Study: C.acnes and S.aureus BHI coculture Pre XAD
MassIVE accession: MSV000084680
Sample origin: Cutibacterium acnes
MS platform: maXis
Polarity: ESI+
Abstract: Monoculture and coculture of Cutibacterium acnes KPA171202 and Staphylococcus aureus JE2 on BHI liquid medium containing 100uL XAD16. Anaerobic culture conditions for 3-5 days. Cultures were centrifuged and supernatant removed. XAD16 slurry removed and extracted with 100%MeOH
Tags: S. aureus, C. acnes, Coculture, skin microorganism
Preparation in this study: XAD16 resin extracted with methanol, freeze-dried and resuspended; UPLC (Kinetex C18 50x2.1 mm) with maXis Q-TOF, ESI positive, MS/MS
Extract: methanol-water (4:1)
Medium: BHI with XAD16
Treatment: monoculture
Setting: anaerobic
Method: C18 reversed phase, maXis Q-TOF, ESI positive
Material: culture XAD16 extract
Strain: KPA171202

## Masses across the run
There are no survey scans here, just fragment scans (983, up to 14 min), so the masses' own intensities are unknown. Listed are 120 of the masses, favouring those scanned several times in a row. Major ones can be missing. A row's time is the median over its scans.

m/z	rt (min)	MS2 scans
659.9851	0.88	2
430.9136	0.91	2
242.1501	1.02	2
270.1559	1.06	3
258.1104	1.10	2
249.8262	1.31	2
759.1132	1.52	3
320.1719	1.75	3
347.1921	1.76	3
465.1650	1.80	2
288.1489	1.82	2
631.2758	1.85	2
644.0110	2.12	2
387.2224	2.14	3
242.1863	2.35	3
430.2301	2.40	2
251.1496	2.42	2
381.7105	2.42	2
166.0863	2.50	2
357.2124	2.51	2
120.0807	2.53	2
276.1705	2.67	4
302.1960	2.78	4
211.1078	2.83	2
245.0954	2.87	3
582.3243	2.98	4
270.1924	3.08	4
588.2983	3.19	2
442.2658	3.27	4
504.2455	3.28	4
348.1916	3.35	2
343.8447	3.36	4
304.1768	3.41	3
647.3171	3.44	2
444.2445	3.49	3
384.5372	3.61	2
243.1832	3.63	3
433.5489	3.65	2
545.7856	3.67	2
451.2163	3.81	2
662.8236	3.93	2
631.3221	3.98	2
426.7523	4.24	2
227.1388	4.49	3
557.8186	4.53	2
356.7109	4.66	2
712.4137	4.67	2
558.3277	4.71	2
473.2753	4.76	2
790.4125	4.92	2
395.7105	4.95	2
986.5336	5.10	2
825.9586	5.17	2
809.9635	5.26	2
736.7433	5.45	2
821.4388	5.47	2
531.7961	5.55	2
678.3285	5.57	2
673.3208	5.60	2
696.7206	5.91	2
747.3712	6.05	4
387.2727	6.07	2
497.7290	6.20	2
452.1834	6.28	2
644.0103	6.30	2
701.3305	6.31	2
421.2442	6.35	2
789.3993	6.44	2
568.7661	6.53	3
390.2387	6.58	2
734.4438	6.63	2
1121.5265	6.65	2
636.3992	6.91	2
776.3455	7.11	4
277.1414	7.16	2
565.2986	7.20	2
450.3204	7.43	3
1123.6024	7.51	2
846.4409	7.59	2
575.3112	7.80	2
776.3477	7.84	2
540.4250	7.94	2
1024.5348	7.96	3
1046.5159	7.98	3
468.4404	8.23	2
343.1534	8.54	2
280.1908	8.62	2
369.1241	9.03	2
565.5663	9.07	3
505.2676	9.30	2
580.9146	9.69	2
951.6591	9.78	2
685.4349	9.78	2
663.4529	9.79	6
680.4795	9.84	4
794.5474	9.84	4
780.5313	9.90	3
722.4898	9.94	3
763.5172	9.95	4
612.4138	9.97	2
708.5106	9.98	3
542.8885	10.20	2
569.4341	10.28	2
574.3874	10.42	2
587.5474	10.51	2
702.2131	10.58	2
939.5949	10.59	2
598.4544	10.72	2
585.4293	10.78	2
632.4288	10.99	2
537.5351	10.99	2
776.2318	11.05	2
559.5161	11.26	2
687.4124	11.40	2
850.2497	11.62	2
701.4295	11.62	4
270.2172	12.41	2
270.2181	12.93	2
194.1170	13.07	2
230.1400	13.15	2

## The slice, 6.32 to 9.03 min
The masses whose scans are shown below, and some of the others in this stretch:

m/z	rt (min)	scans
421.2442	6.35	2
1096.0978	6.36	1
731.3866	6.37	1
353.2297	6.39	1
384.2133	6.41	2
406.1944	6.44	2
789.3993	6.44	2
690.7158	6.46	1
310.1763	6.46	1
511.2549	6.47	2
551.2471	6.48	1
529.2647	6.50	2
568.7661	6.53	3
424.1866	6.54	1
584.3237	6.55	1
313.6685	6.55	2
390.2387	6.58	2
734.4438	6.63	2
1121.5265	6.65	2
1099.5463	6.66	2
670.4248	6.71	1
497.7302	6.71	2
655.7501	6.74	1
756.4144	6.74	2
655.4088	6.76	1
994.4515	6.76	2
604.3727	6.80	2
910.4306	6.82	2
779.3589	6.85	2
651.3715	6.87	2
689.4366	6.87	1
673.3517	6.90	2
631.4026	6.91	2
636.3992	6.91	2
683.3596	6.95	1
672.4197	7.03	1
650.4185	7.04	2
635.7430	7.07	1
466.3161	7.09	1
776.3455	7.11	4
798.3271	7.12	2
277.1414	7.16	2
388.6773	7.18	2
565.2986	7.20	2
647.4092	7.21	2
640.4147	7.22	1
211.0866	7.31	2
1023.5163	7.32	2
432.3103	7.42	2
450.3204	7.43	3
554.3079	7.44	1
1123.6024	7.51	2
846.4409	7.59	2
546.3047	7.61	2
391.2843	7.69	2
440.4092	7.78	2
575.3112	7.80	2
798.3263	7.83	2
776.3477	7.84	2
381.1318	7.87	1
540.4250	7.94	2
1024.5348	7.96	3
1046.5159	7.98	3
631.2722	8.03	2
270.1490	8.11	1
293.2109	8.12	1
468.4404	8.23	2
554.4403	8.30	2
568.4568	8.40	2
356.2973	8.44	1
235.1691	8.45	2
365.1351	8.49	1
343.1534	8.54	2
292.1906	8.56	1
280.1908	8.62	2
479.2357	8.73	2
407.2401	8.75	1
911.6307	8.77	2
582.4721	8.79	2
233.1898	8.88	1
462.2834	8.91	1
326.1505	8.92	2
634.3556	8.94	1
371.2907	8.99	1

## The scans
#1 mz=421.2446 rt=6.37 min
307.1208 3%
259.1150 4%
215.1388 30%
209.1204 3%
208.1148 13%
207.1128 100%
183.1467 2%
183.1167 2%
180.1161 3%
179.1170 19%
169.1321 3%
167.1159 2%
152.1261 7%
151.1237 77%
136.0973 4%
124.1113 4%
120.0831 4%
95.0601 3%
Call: Likely formula C21H32N4O5 ([M+H]+, ion C21H33N4O5+). (p = 0.81).
Annotated peaks: m/z 215.1388 C10H19N2O3+ | m/z 207.1128 C11H15N2O2+ | m/z 179.1170 C10H15N2O+ | m/z 151.1237 C9H15N2+

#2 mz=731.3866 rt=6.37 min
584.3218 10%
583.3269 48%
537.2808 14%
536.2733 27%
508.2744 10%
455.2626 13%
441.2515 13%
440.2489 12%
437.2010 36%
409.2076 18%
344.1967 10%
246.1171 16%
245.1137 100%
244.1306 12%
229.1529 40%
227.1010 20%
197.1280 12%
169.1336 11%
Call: By mass alone: 169.1336 C9H17N2O+. No formula scored well. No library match.

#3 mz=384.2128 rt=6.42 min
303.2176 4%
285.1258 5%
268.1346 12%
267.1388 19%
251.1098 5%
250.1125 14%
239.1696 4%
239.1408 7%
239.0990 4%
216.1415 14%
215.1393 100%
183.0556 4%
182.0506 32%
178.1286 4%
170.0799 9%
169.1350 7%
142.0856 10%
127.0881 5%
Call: Ion formula probably C18H30N3O6+. A better scan would help confirm this. (p = 0.88).
Annotated peaks: m/z 215.1393 C10H19N2O3+ (loss of C8H11NO3) | m/z 142.0856 C7H12NO2+

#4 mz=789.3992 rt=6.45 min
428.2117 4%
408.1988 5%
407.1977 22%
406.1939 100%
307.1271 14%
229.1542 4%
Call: Ion formula probably C36H58N6NaO12+. (p = 0.51).
Annotated peaks: m/z 229.1542 C11H21N2O3+

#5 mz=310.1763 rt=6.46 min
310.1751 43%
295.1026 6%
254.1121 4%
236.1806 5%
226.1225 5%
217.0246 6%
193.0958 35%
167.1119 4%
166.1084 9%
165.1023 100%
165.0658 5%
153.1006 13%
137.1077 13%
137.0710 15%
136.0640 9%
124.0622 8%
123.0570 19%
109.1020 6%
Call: Likely formula C15H23N3O4 ([M+H]+, ion C15H24N3O4+). A better scan would help confirm this. (p = 0.77).
Annotated peaks: m/z 310.1751 precursor | m/z 165.1023 C9H13N2O+ (loss of C6H11NO3) | m/z 165.0658 C8H9N2O2+ (loss of C7H15NO2) | m/z 137.1077 C8H13N2+ (loss of C7H11NO4) | m/z 137.0710 C7H9N2O+ (loss of C8H15NO3) | m/z 109.1020 C8H13+

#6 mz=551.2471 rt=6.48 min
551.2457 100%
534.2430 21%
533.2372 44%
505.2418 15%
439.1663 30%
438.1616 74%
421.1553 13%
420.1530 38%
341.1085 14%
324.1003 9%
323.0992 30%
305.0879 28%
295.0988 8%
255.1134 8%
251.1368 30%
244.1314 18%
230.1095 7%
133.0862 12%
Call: Losses from the precursor: H2O to 533.2372, CH2O2 to 505.2418. By mass alone: 133.0862 C6H13O3+. Formula candidates: C27H34F3N4O5+ 0.11. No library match.

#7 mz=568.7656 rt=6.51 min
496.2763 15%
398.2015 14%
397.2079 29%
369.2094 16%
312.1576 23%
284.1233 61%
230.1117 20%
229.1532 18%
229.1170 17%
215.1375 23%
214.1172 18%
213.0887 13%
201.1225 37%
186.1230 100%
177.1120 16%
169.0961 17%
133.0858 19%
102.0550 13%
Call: By mass alone: 102.0550 C4H8NO2+. No formula scored well. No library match.

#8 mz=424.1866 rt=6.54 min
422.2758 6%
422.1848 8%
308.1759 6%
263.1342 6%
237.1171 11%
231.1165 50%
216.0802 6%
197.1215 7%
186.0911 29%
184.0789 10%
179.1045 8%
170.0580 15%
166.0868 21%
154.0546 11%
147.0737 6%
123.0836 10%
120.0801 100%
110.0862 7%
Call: Likely formula C23H25N3O5 ([M+H]+, ion C23H26N3O5+). (p = 0.82).
Annotated peaks: m/z 308.1759 C19H22N3O+ (loss of C4H4O4) | m/z 231.1165 C18H15+ (loss of C5H11N3O5) | m/z 216.0802 C16H10N+ | m/z 186.0911 C12H12NO+ | m/z 170.0580 C8H10O4+• | m/z 166.0868 C9H12NO2+ | m/z 120.0801 C8H10N+

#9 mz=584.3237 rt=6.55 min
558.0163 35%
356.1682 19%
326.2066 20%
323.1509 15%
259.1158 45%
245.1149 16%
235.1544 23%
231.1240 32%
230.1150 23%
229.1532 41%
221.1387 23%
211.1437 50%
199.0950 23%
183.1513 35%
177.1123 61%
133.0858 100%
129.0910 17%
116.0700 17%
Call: By mass alone: 129.0910 C7H13O2+, 116.0700 C5H10NO2+. No formula scored well. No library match.

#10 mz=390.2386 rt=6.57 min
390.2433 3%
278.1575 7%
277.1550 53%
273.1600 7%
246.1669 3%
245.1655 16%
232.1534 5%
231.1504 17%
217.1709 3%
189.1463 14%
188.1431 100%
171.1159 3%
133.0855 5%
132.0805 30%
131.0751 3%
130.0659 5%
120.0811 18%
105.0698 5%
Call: Ion formula probably C21H32N3O4+. (p = 0.78).
Annotated peaks: m/z 390.2433 precursor | m/z 277.1550 C15H21N2O3+ (loss of C6H11NO) | m/z 273.1600 C16H21N2O2+ (loss of C5H11NO2) | m/z 245.1655 C15H21N2O+ (loss of C6H11NO3) | m/z 231.1504 C14H19N2O+ (loss of C7H13NO3) | m/z 188.1431 C13H18N+ | m/z 132.0805 C9H10N+ | m/z 130.0659 C9H8N+ | m/z 120.0811 C8H10N+ | m/z 105.0698 C8H9+

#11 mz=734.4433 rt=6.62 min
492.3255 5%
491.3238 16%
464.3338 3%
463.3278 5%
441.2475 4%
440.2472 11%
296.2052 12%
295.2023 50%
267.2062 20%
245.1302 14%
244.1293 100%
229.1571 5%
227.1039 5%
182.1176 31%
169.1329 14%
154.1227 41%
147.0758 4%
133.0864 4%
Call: Likely formula C36H59N7O9 ([M+H]+, ion C36H60N7O9+). (p = 0.78).
Annotated peaks: m/z 440.2472 C15H34N7O8+ | m/z 295.2023 C16H27N2O3+ | m/z 267.2062 C15H27N2O2+ | m/z 244.1293 C10H18N3O4+ | m/z 227.1039 C11H11N6+ | m/z 182.1176 C10H16NO2+ | m/z 169.1329 C9H17N2O+ | m/z 154.1227 C9H16NO+ | m/z 147.0758 C5H11N2O3+

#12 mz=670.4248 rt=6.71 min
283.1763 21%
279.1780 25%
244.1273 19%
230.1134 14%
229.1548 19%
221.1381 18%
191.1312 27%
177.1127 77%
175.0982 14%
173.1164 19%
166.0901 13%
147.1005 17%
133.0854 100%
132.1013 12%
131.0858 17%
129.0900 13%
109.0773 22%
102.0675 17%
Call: By mass alone: 131.0858 C10H11+. No formula scored well. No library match.

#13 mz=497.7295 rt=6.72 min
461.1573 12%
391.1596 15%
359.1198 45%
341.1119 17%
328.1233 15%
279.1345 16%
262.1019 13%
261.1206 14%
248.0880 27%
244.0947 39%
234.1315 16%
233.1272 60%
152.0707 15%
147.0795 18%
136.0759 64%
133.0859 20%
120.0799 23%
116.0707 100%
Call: By mass alone: 152.0707 C8H10NO2+, 136.0759 C8H10NO+, 133.0859 C6H13O3+, 116.0707 C5H10NO2+. No formula scored well. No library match.

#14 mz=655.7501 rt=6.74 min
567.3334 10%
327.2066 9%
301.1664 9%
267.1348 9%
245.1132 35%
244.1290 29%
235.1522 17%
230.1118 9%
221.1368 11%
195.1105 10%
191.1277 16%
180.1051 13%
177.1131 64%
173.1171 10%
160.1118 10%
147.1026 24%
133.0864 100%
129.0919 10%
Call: By mass alone: 160.1118 C11H14N+, 133.0864 C6H13O3+. No formula scored well. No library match.

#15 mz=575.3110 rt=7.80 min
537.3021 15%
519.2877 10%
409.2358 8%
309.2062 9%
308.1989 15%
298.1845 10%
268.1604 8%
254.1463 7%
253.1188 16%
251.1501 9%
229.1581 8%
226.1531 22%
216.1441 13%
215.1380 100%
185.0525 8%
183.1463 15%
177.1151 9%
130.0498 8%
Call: By mass alone: 130.0498 C5H8NO3+. No formula scored well. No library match.

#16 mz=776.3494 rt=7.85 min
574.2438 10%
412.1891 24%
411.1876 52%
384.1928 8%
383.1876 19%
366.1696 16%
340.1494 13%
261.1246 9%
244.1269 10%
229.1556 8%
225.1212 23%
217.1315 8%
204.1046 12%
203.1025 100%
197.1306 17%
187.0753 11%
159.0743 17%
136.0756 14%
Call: Likely formula C35H49N7O13 ([M+H]+, ion C35H50N7O13+). A better scan would help confirm this. (p = 0.78).
Annotated peaks: m/z 366.1696 C22H24NO4+ | m/z 340.1494 C15H22N3O6+ | m/z 261.1246 C14H17N2O3+ | m/z 229.1556 C11H21N2O3+ | m/z 203.1025 C8H15N2O4+ | m/z 187.0753 C12H11O2+ | m/z 136.0756 C8H10NO+

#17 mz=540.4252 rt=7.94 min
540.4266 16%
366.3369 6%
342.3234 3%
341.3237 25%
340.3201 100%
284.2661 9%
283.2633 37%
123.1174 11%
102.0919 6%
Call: Likely formula C31H57NO6 ([M+H]+, ion C31H58NO6+). (p = 0.81).
Annotated peaks: m/z 540.4266 precursor | m/z 366.3369 C23H44NO2+ (loss of C8H14O4) | m/z 340.3201 C21H42NO2+ | m/z 283.2633 C18H35O2+ | m/z 123.1174 C9H15+ | m/z 102.0919 C5H12NO+
Candidates for C31H57NO6 [M+H]+, with the chance of each: CCCCCCCCCCCCCCCC(=O)OCCN1C(C)(C)CC(OC(=O)CCC(=O)O)CC1(C)C (in silico): 0.23 | not listed: 0.77

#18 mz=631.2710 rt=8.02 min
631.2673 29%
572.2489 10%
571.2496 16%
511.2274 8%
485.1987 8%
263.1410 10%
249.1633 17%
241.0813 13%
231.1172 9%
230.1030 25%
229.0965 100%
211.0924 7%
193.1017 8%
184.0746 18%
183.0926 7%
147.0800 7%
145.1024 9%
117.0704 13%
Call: Losses from the precursor: C2H4O2 to 571.2496. By mass alone: 117.0704 C9H9+. No formula scored well. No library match.

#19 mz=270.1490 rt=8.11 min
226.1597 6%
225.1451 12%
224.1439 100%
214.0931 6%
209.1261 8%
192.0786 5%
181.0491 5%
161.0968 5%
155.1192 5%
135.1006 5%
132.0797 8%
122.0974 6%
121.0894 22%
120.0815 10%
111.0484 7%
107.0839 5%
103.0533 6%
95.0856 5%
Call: Likely formula C17H19NO2 ([M+H]+, ion C17H20NO2+). A better scan would help confirm this. (p = 0.92).
Annotated peaks: m/z 226.1597 C16H20N+ (loss of CO2) | m/z 224.1439 C16H18N+ (loss of CH2O2) | m/z 161.0968 C11H13O+ (loss of C6H7NO) | m/z 122.0974 C8H12N+ (loss of C9H8O2) | m/z 121.0894 C8H11N+• | m/z 120.0815 C8H10N+ (loss of C9H10O2) | m/z 103.0533 C8H7+ (loss of C9H13NO2) | m/z 95.0856 C7H11+ (loss of C10H9NO2)
Candidates for C17H19NO2 [M+H]+, with the chance of each: Cc1cc(C)cc(NC(Cc2ccccc2)C(=O)O)c1 (in silico): 0.08 | 2-(3,4-dimethylanilino)-3-phenylpropanoic acid, Cc1ccc(NC(Cc2ccccc2)C(=O)O)cc1C: 0.08 | 2-(2,6-dimethylanilino)-3-phenylpropanoic acid, Cc1cccc(C)c1NC(Cc1ccccc1)C(=O)O: 0.07 | not listed: 0.77

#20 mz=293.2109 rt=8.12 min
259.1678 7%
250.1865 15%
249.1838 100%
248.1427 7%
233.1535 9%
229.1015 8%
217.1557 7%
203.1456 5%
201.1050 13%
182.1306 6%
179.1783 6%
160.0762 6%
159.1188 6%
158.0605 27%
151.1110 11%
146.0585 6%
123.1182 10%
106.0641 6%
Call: Ion formula probably C18H29O3+. (p = 0.57).
Annotated peaks: m/z 249.1838 C16H25O2+ (loss of C2H4O) | m/z 233.1535 C15H21O2+ (loss of C3H8O) | m/z 151.1110 C10H15O+ (loss of C8H14O2)

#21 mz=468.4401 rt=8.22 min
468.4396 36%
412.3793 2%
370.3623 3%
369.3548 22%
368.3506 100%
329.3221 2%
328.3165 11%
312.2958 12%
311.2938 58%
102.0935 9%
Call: Composition C29H58NO3+; not identified further. A better scan would help confirm this.

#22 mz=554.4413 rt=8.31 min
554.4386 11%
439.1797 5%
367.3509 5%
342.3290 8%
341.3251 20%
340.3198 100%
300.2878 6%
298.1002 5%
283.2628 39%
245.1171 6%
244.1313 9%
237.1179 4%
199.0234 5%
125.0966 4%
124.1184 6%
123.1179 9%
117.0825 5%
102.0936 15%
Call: Formula candidates: C32H60NO6+ 0.52. Assuming C32H60NO6+: assigned ions: 340.3198 C21H42NO2+, 283.2628 C18H35O2+, 245.1171 C15H17O3+, 199.0234 C8H7O6+, 125.0966 C8H13O+, 123.1179 C9H15+. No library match.

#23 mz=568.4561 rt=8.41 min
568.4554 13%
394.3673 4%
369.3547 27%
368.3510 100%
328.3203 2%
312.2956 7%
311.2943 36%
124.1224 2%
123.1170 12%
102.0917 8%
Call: Likely formula C33H61NO6 ([M+H]+, ion C33H62NO6+). (p = 0.85).
Annotated peaks: m/z 568.4554 precursor | m/z 368.3510 C23H46NO2+ | m/z 311.2943 C20H39O2+ | m/z 123.1170 C9H15+ | m/z 102.0917 C5H12NO+
Candidates for C33H61NO6 [M+H]+, with the chance of each: CCCCCCCCCCCCCCCCCC(=O)OCCN1C(C)(C)CC(OC(=O)CCC(=O)O)CC1(C)C (in silico): 0.21 | not listed: 0.79

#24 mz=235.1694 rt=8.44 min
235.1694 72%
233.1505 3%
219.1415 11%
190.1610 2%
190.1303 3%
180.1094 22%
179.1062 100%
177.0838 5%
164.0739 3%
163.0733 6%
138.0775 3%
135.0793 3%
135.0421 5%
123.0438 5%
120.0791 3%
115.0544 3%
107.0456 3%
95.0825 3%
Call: [M+H]+ of C15H22O2; best candidate, uncertain: 3,5-Ditert-butyl-4-hydroxybenzaldehyde, CC(C)(C)c1cc(C=O)cc(C(C)(C)C)c1O. A better scan would help confirm this. (p = 0.68).
Annotated peaks: m/z 235.1694 precursor | m/z 179.1062 C11H15O2+ (loss of C4H8) | m/z 123.0438 C7H7O2+ (loss of C8H16)
Candidates for C15H22O2 [M+H]+, with the chance of each: 3,5-Ditert-butyl-4-hydroxybenzaldehyde, CC(C)(C)c1cc(C=O)cc(C(C)(C)C)c1O: 0.68 | 3,5-Di-tert-butylsalicylaldehyde, CC(C)(C)c1cc(C=O)c(O)c(C(C)(C)C)c1: 0.17 | not listed: 0.15

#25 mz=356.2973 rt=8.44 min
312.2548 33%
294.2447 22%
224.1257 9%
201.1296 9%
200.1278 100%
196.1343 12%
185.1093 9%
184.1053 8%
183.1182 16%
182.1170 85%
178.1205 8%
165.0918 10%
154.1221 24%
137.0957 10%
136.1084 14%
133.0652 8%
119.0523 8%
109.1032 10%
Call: No formula scored well. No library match.

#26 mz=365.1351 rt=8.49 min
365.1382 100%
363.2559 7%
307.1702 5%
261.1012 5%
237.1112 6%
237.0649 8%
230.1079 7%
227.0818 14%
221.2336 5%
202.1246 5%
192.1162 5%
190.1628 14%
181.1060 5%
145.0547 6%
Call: Composition C20H22NaO5+; not identified further. This ion alone may not settle the call.

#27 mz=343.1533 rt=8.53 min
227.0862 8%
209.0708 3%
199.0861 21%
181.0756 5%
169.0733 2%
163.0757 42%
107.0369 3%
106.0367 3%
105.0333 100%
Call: [M+H]+ of C20H22O5; best candidate, uncertain: Di(propylene glycol) dibenzoate, CC(COCC(C)OC(=O)c1ccccc1)OC(=O)c1ccccc1. (p = 0.51).
Annotated peaks: m/z 227.0862 C18H11+ | m/z 163.0757 C10H11O2+ (loss of C10H12O3) | m/z 105.0333 C7H5O+
Candidates for C20H22O5 [M+H]+, with the chance of each: Di(propylene glycol) dibenzoate, CC(COCC(C)OC(=O)c1ccccc1)OC(=O)c1ccccc1: 0.51 | 2-(2-benzoyloxypropoxy)propyl benzoate, CC(COC(=O)c1ccccc1)OCC(C)OC(=O)c1ccccc1: 0.11 | 3-(3-benzoyloxypropoxy)propyl benzoate, O=C(OCCCOCCCOC(=O)c1ccccc1)c1ccccc1: 0.07 | 2-(1-benzoyloxypropan-2-yloxy)propyl benzoate, CC(COC(=O)c1ccccc1)OC(C)COC(=O)c1ccccc1: 0.06 | not listed: 0.25

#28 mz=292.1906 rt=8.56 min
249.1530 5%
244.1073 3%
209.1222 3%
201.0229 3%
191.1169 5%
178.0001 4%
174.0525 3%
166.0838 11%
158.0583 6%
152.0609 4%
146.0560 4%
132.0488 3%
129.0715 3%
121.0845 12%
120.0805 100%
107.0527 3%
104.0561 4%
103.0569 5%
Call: Likely formula C17H25NO3 ([M+H]+, ion C17H26NO3+). A better scan would help confirm this. (p = 0.93).
Annotated peaks: m/z 120.0805 C8H10N+ (loss of C9H16O3)

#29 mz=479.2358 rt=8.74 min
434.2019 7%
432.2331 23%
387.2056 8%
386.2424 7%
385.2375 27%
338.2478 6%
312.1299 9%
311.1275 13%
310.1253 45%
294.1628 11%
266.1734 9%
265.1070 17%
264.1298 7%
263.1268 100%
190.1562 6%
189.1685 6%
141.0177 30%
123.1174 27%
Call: Likely formula C22H36N2O8 ([M+Na]+, ion C22H36N2NaO8+). (p = 0.86).
Annotated peaks: m/z 310.1253 C13H21NNaO6+ (loss of C9H15NO2) | m/z 294.1628 C20H22O2+• | m/z 266.1734 C13H25NNaO3+ | m/z 265.1070 C14H17O5+ | m/z 263.1268 C15H19O4+ | m/z 190.1562 C11H21NNa+ | m/z 141.0177 C6H5O4+ | m/z 123.1174 C9H15+

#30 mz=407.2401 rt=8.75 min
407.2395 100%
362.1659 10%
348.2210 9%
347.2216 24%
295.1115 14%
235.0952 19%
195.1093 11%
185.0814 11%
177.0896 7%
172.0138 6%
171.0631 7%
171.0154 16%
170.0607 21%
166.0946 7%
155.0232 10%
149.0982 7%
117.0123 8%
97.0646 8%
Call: Ion formula probably C21H36NaO6+.

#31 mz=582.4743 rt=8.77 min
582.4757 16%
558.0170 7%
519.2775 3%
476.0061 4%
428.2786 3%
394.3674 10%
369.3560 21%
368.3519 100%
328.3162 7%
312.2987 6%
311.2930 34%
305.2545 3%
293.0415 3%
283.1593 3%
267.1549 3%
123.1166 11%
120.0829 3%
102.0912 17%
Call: By mass alone: 123.1166 C9H15+. Formula candidates: C34H64NO6+ 0.22. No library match.

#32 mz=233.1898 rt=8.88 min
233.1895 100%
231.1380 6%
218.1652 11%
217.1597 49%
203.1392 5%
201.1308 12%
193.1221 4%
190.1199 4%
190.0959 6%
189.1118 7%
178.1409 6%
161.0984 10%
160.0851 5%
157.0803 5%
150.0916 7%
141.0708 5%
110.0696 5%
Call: Ion formula probably C16H25O+.

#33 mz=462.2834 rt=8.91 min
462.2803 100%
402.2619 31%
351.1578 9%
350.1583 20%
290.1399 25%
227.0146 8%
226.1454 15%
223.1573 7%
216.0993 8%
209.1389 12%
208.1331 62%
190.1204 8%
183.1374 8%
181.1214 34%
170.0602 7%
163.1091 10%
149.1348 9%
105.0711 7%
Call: Ion formula probably C24H41NNaO6+. (p = 0.60).
Annotated peaks: m/z 462.2803 precursor | m/z 402.2619 C22H37NNaO4+ (loss of C2H4O2) | m/z 350.1583 C16H25NNaO6+ (loss of C8H16) | m/z 223.1573 C13H21NO2+• | m/z 216.0993 C11H15NNaO2+ | m/z 208.1331 C12H18NO2+ | m/z 190.1204 C10H17NNaO+ | m/z 183.1374 C11H19O2+ | m/z 181.1214 C11H17O2+ | m/z 170.0602 C11H8NO+ | m/z 163.1091 C9H16NaO+

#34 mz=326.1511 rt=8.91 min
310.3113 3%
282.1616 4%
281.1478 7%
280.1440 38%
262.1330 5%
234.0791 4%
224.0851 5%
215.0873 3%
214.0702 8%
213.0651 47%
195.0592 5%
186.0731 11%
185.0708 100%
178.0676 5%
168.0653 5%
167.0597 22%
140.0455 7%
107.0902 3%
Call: [M+H]+ of C18H19N3O3; a weak lead is CC(C)CC(NC(=O)c1cc2c(cn1)[nH]c1ccccc12)C(=O)O or something close to it. (p = 0.51). Likely class: Carboxylic acids and derivatives.
Annotated peaks: m/z 280.1440 C17H18N3O+ (loss of CH2O2) | m/z 262.1330 C17H16N3+ (loss of CH2O2 + H2O) | m/z 213.0651 C12H9N2O2+ (loss of C6H11NO) | m/z 185.0708 C11H9N2O+ (loss of C7H11NO2) | m/z 167.0597 C11H7N2+ (loss of C7H13NO3) | m/z 140.0455 C5H6N3O2+ (loss of C13H14O)

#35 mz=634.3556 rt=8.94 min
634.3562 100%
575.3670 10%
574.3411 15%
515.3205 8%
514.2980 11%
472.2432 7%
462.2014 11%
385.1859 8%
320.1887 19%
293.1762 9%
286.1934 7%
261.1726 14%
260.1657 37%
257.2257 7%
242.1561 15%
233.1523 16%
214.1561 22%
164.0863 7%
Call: Ion formula probably C30H48N7O8+. This spectrum alone may not be enough to confirm it. (p = 0.57).
Annotated peaks: m/z 634.3562 precursor | m/z 514.2980 C22H40N7O7+ (loss of C8H8O) | m/z 472.2432 C25H34N3O6+ (loss of C5H14N4O2) | m/z 462.2014 C23H30N2O8+• | m/z 320.1887 C21H24N2O+• | m/z 286.1934 C19H26O2+• | m/z 261.1726 C16H23NO2+• | m/z 260.1657 C16H22NO2+ | m/z 257.2257 C19H29+ | m/z 233.1523 C13H19N3O+•

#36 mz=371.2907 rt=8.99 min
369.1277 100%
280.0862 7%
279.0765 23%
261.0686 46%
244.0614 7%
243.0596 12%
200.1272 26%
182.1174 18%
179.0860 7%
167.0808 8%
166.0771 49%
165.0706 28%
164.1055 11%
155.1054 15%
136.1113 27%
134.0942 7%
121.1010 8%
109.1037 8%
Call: Ion formula probably C20H39N2O4+. This ion alone may not settle the call.

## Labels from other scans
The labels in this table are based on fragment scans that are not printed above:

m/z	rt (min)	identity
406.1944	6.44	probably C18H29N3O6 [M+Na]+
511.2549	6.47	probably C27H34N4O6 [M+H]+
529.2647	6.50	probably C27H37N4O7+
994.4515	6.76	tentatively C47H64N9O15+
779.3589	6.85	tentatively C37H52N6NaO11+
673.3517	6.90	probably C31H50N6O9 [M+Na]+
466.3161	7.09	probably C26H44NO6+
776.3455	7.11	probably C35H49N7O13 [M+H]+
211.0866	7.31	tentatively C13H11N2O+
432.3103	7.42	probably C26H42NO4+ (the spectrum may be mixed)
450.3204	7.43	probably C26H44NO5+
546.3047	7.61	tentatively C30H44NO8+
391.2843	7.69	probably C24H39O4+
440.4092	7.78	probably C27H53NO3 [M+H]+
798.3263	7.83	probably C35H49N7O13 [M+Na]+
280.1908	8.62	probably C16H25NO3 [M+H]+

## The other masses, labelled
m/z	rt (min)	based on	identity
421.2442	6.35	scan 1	probably C21H32N4O5 [M+H]+
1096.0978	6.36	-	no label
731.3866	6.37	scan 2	no label
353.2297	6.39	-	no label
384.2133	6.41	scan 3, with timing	probably [M+H]+ of the molecule that gives 406.1944 (C18H29N3O6)
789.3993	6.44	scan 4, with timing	probably [2M+Na]+ of the molecule that gives 406.1944 (C18H29N3O6)
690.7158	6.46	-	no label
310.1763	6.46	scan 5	probably C15H23N3O4 [M+H]+
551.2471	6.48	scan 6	no label
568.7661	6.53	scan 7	no label
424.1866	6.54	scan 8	probably C23H25N3O5 [M+H]+
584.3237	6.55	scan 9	no label
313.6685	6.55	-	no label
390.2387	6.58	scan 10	tentatively C21H32N3O4+
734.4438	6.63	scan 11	probably C36H59N7O9 [M+H]+
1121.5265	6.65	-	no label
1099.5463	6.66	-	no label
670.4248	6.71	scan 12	no label
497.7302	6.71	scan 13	no label
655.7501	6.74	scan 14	no label
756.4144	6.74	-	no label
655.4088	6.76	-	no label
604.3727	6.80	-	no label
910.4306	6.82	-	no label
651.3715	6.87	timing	probably [M+H]+ of the molecule that gives 673.3517 (C31H50N6O9)
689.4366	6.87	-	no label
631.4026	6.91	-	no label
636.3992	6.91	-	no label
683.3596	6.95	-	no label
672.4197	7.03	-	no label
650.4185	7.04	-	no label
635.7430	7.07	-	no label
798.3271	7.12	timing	probably [M+Na]+ of the molecule that gives 776.3455 (C35H49N7O13)
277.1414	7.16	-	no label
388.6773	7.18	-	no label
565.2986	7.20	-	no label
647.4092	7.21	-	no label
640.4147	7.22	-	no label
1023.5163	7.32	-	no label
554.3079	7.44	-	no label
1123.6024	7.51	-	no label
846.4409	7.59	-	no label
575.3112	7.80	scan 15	no label
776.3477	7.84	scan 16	probably C35H49N7O13 [M+H]+
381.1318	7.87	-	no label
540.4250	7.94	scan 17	probably C31H57NO6 [M+H]+
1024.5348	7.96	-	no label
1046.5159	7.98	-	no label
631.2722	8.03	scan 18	no label
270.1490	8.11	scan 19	probably C17H19NO2 [M+H]+
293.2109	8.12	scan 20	tentatively C18H29O3+
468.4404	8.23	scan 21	probably C29H58NO3+
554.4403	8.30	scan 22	no label
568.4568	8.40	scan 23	probably C33H61NO6 [M+H]+
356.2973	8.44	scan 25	no label
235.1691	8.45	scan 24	tentatively 3,5-Ditert-butyl-4-hydroxybenzaldehyde, C15H22O2 [M+H]+, usually a lab contaminant
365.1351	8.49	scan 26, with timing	probably [M+Na]+ of the molecule that gives 343.1534 (tentatively Di(propylene glycol) dibenzoate), usually a lab contaminant
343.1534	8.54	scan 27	tentatively Di(propylene glycol) dibenzoate, C20H22O5 [M+H]+, usually a lab contaminant
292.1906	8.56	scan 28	probably C17H25NO3 [M+H]+
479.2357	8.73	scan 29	probably C22H36N2O8 [M+Na]+
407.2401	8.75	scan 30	tentatively C21H36NaO6+
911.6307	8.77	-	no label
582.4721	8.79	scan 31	no label
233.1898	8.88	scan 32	tentatively C16H25O+
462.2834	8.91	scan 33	tentatively C24H41NNaO6+
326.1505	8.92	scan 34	tentatively CC(C)CC(NC(=O)c1cc2c(cn1)[nH]c1ccccc12)C(=O)O or an isomer, C18H19N3O3 [M+H]+
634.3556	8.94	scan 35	tentatively C30H48N7O8+
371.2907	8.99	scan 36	tentatively C20H39N2O4+

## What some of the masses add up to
- At 6.44 min, 3 masses probably come from one molecule, C18H29N3O6: 406.1944 [M+Na]+, 384.2133 [M+H]+ and 789.3993 [2M+Na]+.
- At 6.90 min, 2 masses probably come from one molecule, C31H50N6O9: 673.3517 [M+Na]+ and 651.3715 [M+H]+.
- At 7.11 min, 2 masses probably come from one molecule, C35H49N7O13: 776.3455 [M+H]+ and 798.3271 [M+Na]+.
- At 8.54 min, 2 masses probably come from one molecule, tentatively Di(propylene glycol) dibenzoate (C20H22O5), usually a lab contaminant: 343.1534 [M+H]+ and 365.1351 [M+Na]+.